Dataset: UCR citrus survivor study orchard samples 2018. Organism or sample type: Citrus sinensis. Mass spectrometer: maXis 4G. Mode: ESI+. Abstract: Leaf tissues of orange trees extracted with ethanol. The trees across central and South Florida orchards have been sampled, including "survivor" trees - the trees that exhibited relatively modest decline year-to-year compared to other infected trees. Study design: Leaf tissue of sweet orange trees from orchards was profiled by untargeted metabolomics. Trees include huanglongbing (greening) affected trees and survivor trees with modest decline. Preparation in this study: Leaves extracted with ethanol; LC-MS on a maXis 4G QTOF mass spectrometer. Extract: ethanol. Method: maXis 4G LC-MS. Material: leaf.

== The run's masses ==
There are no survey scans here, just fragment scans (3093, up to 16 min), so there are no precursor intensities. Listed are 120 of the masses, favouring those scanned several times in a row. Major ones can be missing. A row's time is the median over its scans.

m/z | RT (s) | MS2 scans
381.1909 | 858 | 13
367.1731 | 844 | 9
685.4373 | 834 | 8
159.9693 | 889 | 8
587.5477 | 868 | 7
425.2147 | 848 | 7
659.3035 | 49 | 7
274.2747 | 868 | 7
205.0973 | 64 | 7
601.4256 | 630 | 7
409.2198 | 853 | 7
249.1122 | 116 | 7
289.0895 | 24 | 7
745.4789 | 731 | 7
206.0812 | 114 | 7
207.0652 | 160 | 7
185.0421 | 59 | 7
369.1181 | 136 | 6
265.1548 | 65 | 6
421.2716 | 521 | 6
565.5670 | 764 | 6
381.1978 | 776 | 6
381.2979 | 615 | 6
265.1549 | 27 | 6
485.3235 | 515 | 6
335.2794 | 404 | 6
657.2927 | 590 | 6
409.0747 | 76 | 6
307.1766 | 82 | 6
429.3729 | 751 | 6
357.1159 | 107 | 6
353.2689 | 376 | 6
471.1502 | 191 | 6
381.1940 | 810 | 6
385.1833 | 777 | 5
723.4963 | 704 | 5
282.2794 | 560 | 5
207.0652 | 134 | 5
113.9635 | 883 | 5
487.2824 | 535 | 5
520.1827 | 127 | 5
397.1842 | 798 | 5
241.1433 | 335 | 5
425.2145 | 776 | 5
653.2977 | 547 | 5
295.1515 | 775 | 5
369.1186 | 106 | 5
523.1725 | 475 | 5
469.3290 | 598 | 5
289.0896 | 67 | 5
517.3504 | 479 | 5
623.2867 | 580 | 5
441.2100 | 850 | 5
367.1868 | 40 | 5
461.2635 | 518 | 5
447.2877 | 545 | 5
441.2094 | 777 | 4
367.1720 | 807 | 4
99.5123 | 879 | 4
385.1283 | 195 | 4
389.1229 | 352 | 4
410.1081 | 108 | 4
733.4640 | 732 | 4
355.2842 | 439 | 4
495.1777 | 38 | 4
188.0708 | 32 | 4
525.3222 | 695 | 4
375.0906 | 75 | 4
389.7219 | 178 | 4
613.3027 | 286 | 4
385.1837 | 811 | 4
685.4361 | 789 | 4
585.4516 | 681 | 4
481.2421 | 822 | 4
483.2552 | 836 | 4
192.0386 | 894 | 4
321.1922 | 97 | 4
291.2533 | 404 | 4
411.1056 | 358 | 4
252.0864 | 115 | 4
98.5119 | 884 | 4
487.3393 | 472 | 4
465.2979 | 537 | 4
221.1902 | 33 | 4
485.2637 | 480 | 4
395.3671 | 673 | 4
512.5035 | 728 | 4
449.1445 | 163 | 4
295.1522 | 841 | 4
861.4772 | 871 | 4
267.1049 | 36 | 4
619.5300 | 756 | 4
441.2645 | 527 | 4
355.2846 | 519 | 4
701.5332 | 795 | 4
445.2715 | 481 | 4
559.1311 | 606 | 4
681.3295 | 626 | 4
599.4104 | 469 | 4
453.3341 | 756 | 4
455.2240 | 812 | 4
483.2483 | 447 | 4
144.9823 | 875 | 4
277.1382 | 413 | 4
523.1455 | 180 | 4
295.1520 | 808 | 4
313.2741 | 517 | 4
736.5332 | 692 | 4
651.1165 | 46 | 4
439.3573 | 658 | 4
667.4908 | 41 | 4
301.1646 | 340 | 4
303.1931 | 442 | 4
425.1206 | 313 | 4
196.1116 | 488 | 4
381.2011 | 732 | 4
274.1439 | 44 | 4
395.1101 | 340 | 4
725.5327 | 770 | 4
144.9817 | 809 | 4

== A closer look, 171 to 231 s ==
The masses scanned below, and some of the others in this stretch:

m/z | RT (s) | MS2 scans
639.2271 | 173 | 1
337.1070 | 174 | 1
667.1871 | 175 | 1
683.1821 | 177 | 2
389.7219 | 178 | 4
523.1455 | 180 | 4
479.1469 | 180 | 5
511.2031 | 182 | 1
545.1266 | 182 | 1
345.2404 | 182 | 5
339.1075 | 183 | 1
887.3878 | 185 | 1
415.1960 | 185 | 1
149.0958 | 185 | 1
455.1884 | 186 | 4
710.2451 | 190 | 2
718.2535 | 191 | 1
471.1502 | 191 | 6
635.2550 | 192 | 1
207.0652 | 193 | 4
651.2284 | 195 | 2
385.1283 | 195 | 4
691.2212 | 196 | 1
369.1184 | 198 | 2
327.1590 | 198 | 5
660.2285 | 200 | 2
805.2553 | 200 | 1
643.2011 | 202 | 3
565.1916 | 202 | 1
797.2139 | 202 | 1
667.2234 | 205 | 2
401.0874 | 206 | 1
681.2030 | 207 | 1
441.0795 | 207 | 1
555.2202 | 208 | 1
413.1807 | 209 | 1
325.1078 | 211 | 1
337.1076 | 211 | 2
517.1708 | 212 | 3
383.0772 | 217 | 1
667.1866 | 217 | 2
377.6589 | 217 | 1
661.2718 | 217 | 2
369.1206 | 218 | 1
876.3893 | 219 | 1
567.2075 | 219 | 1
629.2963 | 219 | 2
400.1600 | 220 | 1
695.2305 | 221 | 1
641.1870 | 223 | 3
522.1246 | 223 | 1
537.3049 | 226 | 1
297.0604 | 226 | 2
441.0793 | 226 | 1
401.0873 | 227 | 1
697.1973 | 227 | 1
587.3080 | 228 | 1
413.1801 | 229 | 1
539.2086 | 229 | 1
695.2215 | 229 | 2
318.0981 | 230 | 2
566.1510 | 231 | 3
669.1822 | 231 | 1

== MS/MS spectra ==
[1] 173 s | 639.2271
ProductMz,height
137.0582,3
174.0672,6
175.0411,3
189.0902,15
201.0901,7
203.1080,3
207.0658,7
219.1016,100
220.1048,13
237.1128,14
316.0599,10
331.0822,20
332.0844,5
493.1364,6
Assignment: Ion C30H39O15+, likely [M+H]+ of C30H38O15; structure open. Likely class: Lignan glycosides.
Fragment ions:
237.1128 = C13H17O4+
219.1016 = C13H15O3+
207.0658 = C11H11O4+
201.0901 = C13H13O2+
189.0902 = C12H13O2+

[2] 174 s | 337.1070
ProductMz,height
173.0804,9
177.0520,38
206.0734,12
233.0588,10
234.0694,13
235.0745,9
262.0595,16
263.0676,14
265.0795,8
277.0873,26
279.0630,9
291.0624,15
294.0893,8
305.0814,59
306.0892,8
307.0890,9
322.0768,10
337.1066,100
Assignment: Ion C20H17O5+, likely [M+H]+ of C20H16O5; structure open.

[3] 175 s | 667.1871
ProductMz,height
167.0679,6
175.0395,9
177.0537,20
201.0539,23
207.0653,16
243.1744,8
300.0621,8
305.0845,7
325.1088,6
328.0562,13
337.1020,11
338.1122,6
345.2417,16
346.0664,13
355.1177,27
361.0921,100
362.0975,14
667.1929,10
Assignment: Ion C30H35O17+, likely [M+H]+ of C30H34O17; structure open. Likely class: Flavonoids.
Structure candidates for C30H34O17 [M+H]+, most likely first:
COc1cc(-c2cc(=O)c3c(O)c(OC)c(OC(=O)CC(C)(O)CC(=O)O)c(OC)c3o2)ccc1OC1OC(CO)C(O)C(O)C1O, p=8%
Sudachiin B, COc1cc(-c2cc(=O)c3c(O)c(OC)c(O)c(OC)c3o2)ccc1OC1OC(COC(=O)CC(C)(O)COC=O)C(O)C(O)C1O, p=3%
Sudachiin C, COc1cc(-c2cc(=O)c3c(O)c(OC)c(OC4OC(COC(=O)CC(C)(O)COC=O)C(O)C(O)C4O)c(OC)c3o2)ccc1O, p=3%
none of these, p=86%
Fragment ions:
667.1929 = C30H35O17+ precursor
361.0921 = C18H17O8+
355.1177 = C20H19O6+
243.1744 = C17H23O+
207.0653 = C11H11O4+
201.0539 = C12H9O3+
177.0537 = C10H9O3+
175.0395 = C10H7O3+

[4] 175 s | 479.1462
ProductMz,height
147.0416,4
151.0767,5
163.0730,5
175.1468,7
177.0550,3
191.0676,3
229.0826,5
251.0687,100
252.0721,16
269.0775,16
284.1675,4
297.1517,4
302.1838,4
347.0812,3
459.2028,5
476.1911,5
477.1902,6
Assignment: Ion formula probably C28H24NaO6+. A better scan would help confirm this.

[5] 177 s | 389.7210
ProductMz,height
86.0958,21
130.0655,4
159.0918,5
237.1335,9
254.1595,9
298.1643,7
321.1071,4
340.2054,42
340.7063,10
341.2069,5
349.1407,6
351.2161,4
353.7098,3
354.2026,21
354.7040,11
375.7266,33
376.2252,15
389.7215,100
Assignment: Small ions: 159.0918 C10H11N2+, 130.0655 C9H8N+, 86.0958 C5H12N+. Possible markers: 86.0958 (leucine or isoleucine immonium).

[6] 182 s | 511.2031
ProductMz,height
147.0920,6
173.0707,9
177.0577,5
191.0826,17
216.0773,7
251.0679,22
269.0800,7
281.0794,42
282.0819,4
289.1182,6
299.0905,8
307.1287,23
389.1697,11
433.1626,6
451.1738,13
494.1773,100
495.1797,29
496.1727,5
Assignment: Precursor loses NH3 to 494.1773. Small ions: 147.0920 C9H11N2+.

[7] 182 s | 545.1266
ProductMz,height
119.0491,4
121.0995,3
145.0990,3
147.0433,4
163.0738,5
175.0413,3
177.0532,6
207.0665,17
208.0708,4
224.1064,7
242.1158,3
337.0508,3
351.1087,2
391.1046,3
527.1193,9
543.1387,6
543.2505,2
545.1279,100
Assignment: Composition C24H26NaO13+; not identified further. This ion alone may not settle the call.

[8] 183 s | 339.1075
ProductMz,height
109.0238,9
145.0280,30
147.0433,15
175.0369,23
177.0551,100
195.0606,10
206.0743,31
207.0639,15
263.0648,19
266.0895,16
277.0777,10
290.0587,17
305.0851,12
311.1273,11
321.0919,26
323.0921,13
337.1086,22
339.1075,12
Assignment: Composition C16H19O8+; not identified further.

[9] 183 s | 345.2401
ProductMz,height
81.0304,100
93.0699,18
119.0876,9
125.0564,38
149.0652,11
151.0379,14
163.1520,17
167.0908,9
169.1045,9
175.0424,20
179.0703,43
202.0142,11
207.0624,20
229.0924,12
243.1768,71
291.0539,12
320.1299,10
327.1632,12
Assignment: Ion formula probably C20H34NaO3+.

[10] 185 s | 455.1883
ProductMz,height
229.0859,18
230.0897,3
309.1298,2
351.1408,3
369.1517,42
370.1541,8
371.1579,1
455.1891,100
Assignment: Ion C20H32NaO10+, likely [M+Na]+ of C20H32O10; structure open.
Fragment ions:
455.1891 = C20H32NaO10+ precursor
369.1517 = C16H26NaO8+ loss of C4H6O2
351.1408 = C16H24NaO7+
309.1298 = C14H22NaO6+
229.0859 = C14H13O3+

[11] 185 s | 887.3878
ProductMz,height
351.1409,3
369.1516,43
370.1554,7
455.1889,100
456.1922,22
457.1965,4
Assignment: Elutes with scan 10, and the two masses fit one molecule, C20H32O10, as [M+Na]+ there and [2M+Na]+ here. The ion is then C40H64NaO20+.
Fragment ions:
455.1889 = C20H32NaO10+
369.1516 = C16H26NaO8+

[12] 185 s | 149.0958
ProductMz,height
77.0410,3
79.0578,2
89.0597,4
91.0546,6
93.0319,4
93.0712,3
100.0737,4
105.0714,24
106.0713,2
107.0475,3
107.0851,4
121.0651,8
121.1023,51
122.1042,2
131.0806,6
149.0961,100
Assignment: Composition C10H13O+; not identified further. A better scan would help confirm this.

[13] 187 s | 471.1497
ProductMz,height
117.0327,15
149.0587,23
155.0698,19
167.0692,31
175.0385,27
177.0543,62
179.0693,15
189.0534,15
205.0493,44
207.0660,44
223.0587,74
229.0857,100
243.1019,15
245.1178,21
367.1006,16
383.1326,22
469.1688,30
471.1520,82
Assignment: Ion C21H27O12+, likely [M+H]+ of C21H26O12; structure open.
Structure candidates for C21H26O12 [M+H]+, most likely first:
COc1cc(C=CC(=O)OCC2OC(OC3COC(=O)C3)C(O)C(O)C2O)cc(OC)c1O (in silico), p=13%
none of these, p=87%
Fragment ions:
471.1520 = C21H27O12+ precursor
383.1326 = C18H23O9+ loss of C3H4O3
245.1178 = C15H17O3+
243.1019 = C15H15O3+
229.0857 = C14H13O3+
205.0493 = C11H9O4+
179.0693 = C10H11O3+
177.0543 = C10H9O3+
175.0385 = C10H7O3+
167.0692 = C9H11O3+
155.0698 = C8H11O3+
149.0587 = C9H9O2+
117.0327 = C8H5O+

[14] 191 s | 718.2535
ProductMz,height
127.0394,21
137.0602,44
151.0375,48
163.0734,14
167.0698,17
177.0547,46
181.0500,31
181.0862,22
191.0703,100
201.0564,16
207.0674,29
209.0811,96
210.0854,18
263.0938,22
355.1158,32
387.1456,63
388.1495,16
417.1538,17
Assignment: Small ions: 127.0394 C6H7O3+.

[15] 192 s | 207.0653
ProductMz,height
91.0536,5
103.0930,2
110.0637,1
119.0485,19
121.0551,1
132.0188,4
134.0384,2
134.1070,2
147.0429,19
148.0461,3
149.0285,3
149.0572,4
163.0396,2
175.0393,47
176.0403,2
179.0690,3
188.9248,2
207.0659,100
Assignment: [M+H-H2O]+ of C11H12O5; best candidate, uncertain: Sinapic acid, COc1cc(C=CC(=O)O)cc(OC)c1O. A better scan would help confirm this.
Structure candidates for C11H12O5 [M+H-H2O]+, most likely first:
Sinapic acid, COc1cc(C=CC(=O)O)cc(OC)c1O, p=55%
none of these, p=45%
Fragment ions:
207.0659 = C11H11O4+ precursor
175.0393 = C10H7O3+ loss of CH4O
147.0429 = C9H7O2+ loss of C2H4O2
119.0485 = C8H7O+ loss of C3H4O3
91.0536 = C7H7+

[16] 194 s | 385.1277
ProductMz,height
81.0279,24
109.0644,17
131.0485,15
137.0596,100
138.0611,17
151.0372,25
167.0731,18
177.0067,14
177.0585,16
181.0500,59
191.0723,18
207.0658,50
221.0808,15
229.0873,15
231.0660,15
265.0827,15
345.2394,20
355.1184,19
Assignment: Ion formula probably C21H21O7+.

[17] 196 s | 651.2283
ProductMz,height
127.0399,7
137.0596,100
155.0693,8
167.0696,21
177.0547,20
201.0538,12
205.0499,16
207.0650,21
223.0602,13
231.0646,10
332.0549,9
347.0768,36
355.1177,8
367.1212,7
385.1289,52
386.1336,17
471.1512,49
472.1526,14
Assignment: Ion formula probably C31H39O15+.
Structure candidates for C31H38O15 [M+H]+, most likely first:
COc1cc(C2Oc3c(OC)cc(C=CC(=O)OCC4OC(OC(C)(C)C(=O)O)C(O)C(O)C4O)cc3C2CO)cc(OC)c1O (in silico), p=10%
none of these, p=90%
Fragment ions:
385.1289 = C21H21O7+
355.1177 = C20H19O6+
347.0768 = C17H15O8+
231.0646 = C13H11O4+
223.0602 = C11H11O5+
207.0650 = C11H11O4+
205.0499 = C11H9O4+
201.0538 = C12H9O3+
177.0547 = C10H9O3+
167.0696 = C9H11O3+
155.0693 = C8H11O3+
137.0596 = C8H9O2+
127.0399 = C6H7O3+

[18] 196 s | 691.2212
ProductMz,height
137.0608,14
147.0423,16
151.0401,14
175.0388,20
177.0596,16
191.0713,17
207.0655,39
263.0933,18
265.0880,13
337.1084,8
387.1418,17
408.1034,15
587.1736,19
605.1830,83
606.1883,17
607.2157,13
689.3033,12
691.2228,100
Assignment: Ion C31H40NaO16+, likely [M+Na]+ of C31H40O16; structure open.
Fragment ions:
691.2228 = C31H40NaO16+ precursor
605.1830 = C27H34NaO14+ loss of C4H6O2
387.1418 = C19H24NaO7+
207.0655 = C11H11O4+
175.0388 = C10H7O3+
147.0423 = C7H8NaO2+

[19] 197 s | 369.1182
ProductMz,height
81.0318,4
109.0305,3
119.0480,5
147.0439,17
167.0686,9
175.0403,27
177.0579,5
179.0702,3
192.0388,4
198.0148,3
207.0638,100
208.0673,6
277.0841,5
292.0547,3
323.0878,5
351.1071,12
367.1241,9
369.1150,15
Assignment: Composition C17H21O9+; not identified further. A better scan would help confirm this.

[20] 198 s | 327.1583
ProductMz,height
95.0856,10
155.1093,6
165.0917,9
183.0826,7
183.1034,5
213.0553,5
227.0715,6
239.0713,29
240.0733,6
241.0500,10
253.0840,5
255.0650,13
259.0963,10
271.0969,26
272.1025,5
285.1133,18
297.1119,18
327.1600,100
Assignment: Ion C20H23O4+, likely [M+H]+ of C20H22O4; structure open.

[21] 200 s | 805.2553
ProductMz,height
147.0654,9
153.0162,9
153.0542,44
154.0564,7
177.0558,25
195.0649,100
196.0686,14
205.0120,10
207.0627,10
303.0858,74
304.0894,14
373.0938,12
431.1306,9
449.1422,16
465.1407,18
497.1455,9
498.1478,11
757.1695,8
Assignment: Small ions: 153.0542 C8H9O3+, 147.0654 C6H11O4+.

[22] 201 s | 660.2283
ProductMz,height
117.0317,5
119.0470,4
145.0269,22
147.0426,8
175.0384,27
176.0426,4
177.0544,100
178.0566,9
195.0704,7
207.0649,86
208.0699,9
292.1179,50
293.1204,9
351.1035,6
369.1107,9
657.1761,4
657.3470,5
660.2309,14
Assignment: Ion C32H38NO14+, likely [M+H]+ of C32H37NO14; structure open.
Fragment ions:
660.2309 = C32H38NO14+ precursor
292.1179 = C15H18NO5+
207.0649 = C11H11O4+
177.0544 = C10H9O3+
175.0384 = C10H7O3+

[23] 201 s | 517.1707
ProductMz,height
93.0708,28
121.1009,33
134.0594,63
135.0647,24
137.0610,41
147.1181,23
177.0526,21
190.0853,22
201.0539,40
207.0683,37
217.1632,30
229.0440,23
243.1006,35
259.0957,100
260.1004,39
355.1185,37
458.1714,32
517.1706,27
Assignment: Composition C26H29O11+; not identified further. A better scan would help confirm this.

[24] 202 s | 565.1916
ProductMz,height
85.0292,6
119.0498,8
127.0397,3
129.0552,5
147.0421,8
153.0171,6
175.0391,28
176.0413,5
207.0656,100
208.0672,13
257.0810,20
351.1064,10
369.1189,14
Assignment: Ion C27H33O13+, likely [M+H]+ of C27H32O13; structure open.
Fragment ions:
369.1189 = C17H21O9+
351.1064 = C17H19O8+
257.0810 = C15H13O4+
207.0656 = C11H11O4+
175.0391 = C10H7O3+
129.0552 = C6H9O3+
119.0498 = C8H7O+
85.0292 = C4H5O2+

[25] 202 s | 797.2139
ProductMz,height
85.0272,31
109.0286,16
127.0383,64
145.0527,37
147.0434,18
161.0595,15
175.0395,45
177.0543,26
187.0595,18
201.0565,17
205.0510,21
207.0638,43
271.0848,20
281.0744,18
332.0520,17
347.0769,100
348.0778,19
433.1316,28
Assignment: Ion formula probably C35H41O21+.
Fragment ions:
347.0769 = C17H15O8+
332.0520 = C16H12O8+•
187.0595 = C8H11O5+
177.0543 = C10H9O3+
175.0395 = C10H7O3+
161.0595 = C10H9O2+
147.0434 = C9H7O2+
127.0383 = C6H7O3+
109.0286 = C6H5O2+

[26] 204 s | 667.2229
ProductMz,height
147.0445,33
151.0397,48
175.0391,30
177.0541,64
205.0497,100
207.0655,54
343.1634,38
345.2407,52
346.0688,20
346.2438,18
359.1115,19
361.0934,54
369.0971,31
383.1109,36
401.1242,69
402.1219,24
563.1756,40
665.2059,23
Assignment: Ion C31H39O16+, likely [M+H]+ of C31H38O16; structure open.
Fragment ions:
563.1756 = C27H31O13+
401.1242 = C21H21O8+
383.1109 = C21H19O7+
369.0971 = C20H17O7+
359.1115 = C19H19O7+
346.0688 = C17H14O8+•
207.0655 = C11H11O4+
205.0497 = C11H9O4+
177.0541 = C10H9O3+
175.0391 = C10H7O3+
151.0397 = C8H7O3+
147.0445 = C9H7O2+

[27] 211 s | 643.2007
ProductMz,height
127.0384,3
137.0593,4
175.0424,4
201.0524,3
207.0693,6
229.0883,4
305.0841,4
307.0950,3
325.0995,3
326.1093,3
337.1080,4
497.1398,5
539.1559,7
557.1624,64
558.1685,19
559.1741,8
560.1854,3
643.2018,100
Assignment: [M+Na]+ of C30H36O14; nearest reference COc1cc(C2Oc3c(OC)cc(C=CC(=O)OCC4OC(OC(C)(C)C(=O)O)C(O)C(O)C4O)cc3C2CO)ccc1O, or a close isomer.
Fragment ions:
643.2018 = C30H36NaO14+ precursor
557.1624 = C26H30NaO12+ loss of C4H6O2
539.1559 = C28H27O11+
497.1398 = C24H26NaO10+
337.1080 = C20H17O5+
305.0841 = C10H18NaO9+
201.0524 = C10H10NaO3+
137.0593 = C8H9O2+

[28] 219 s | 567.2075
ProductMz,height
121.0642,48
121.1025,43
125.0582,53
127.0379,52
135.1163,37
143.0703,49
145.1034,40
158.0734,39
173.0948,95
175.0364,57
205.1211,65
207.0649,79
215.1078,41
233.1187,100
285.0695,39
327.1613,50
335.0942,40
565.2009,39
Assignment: Small ions: 143.0703 C7H11O3+, 135.1163 C10H15+.

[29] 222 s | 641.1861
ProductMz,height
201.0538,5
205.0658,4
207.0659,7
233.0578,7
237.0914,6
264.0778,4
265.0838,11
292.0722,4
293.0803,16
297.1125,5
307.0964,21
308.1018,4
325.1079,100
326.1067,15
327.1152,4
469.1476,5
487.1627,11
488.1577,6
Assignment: Composition C32H33O14+; not identified further.
Fragment ions:
469.1476 = C25H25O9+
325.1079 = C19H17O5+
307.0964 = C19H15O4+
297.1125 = C18H17O4+
293.0803 = C18H13O4+
237.0914 = C16H13O2+
207.0659 = C11H11O4+
201.0538 = C12H9O3+

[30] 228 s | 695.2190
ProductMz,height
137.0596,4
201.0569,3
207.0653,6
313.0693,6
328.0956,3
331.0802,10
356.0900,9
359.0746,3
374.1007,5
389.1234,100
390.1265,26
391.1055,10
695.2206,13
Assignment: Ion formula probably C32H39O17+.
Structure candidates for C32H38O17 [M+H]+, most likely first:
COc1ccc(-c2oc3cc(OC)c(OC)c(OC)c3c(=O)c2OC2OC(COC(=O)CC(C)(O)CC(=O)O)C(O)C(O)C2O)cc1OC, p=7%
COc1ccc(-c2oc3c(OC)c(OC)c(OC)c(OC)c3c(=O)c2OC2OC(COC(=O)CC(C)(O)CC(=O)O)C(O)C(O)C2O)cc1, p=3%
none of these, p=90%
Fragment ions:
695.2206 = C32H39O17+ precursor
389.1234 = C20H21O8+
331.0802 = C17H15O7+
313.0693 = C17H13O6+
207.0653 = C11H11O4+

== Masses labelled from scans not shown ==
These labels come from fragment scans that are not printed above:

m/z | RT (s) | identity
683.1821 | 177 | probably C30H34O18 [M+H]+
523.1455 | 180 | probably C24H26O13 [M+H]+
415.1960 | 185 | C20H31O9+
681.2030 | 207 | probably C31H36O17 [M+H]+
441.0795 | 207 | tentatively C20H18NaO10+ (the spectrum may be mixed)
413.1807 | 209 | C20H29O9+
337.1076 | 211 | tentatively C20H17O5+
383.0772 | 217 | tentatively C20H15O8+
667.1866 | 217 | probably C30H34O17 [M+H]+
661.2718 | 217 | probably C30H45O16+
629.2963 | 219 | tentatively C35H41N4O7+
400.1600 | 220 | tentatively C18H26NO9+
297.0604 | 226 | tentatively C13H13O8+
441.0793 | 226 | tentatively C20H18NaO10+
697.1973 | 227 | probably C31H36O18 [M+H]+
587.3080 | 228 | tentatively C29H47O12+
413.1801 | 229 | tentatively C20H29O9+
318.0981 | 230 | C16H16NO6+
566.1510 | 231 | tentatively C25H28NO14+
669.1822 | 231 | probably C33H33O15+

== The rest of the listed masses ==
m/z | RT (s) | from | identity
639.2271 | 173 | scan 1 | probably C30H38O15 [M+H]+
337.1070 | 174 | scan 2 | probably C20H16O5 [M+H]+
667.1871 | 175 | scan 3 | probably C30H34O17 [M+H]+
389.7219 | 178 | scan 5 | not assigned
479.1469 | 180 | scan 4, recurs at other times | tentatively C28H24NaO6+ (perhaps background, or a peak's tail)
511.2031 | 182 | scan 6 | not assigned
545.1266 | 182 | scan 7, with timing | probably [M+Na]+ of the molecule that gives 523.1455 (C24H26O13)
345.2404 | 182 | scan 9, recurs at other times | tentatively C20H34NaO3+ (perhaps background, or a peak's tail)
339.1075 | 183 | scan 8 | probably C16H19O8+
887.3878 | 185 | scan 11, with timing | probably [2M+Na]+ of the molecule that gives 455.1884 (C20H32O10)
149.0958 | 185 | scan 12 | probably C10H13O+
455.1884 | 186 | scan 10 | probably C20H32O10 [M+Na]+
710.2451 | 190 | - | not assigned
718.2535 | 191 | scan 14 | not assigned
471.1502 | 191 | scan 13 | probably C21H26O12 [M+H]+
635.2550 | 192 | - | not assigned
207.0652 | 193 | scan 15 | tentatively Sinapic acid, C11H12O5 [M+H-H2O]+
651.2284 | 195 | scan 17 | tentatively C31H39O15+
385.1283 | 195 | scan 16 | tentatively C21H21O7+
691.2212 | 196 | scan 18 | probably C31H40O16 [M+Na]+
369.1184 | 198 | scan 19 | probably C17H21O9+
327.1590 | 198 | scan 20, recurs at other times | probably C20H22O4 [M+H]+ (perhaps background, or a peak's tail)
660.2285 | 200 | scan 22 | probably C32H37NO14 [M+H]+
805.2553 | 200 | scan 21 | not assigned
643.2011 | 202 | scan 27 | tentatively COc1cc(C2Oc3c(OC)cc(C=CC(=O)OCC4OC(OC(C)(C)C(=O)O)C(O)C(O)C4O)cc3C2CO)ccc1O or an isomer, C30H36O14 [M+Na]+
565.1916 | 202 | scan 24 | probably C27H32O13 [M+H]+
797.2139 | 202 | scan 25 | tentatively C35H41O21+
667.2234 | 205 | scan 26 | probably C31H38O16 [M+H]+
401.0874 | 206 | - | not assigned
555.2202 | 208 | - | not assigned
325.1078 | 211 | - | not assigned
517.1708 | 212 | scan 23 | probably C26H29O11+
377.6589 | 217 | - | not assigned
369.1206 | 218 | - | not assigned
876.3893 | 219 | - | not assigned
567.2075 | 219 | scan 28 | not assigned
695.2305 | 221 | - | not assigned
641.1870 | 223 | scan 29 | C32H33O14+
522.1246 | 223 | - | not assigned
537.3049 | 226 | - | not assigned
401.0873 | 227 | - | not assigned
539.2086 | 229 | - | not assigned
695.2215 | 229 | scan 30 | tentatively C32H39O17+

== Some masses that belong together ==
- At 180 s, 2 masses probably come from one molecule, C24H26O13: 523.1455 [M+H]+ and 545.1266 [M+Na]+.
- At 186 s, 2 masses probably come from one molecule, C20H32O10: 455.1884 [M+Na]+ and 887.3878 [2M+Na]+.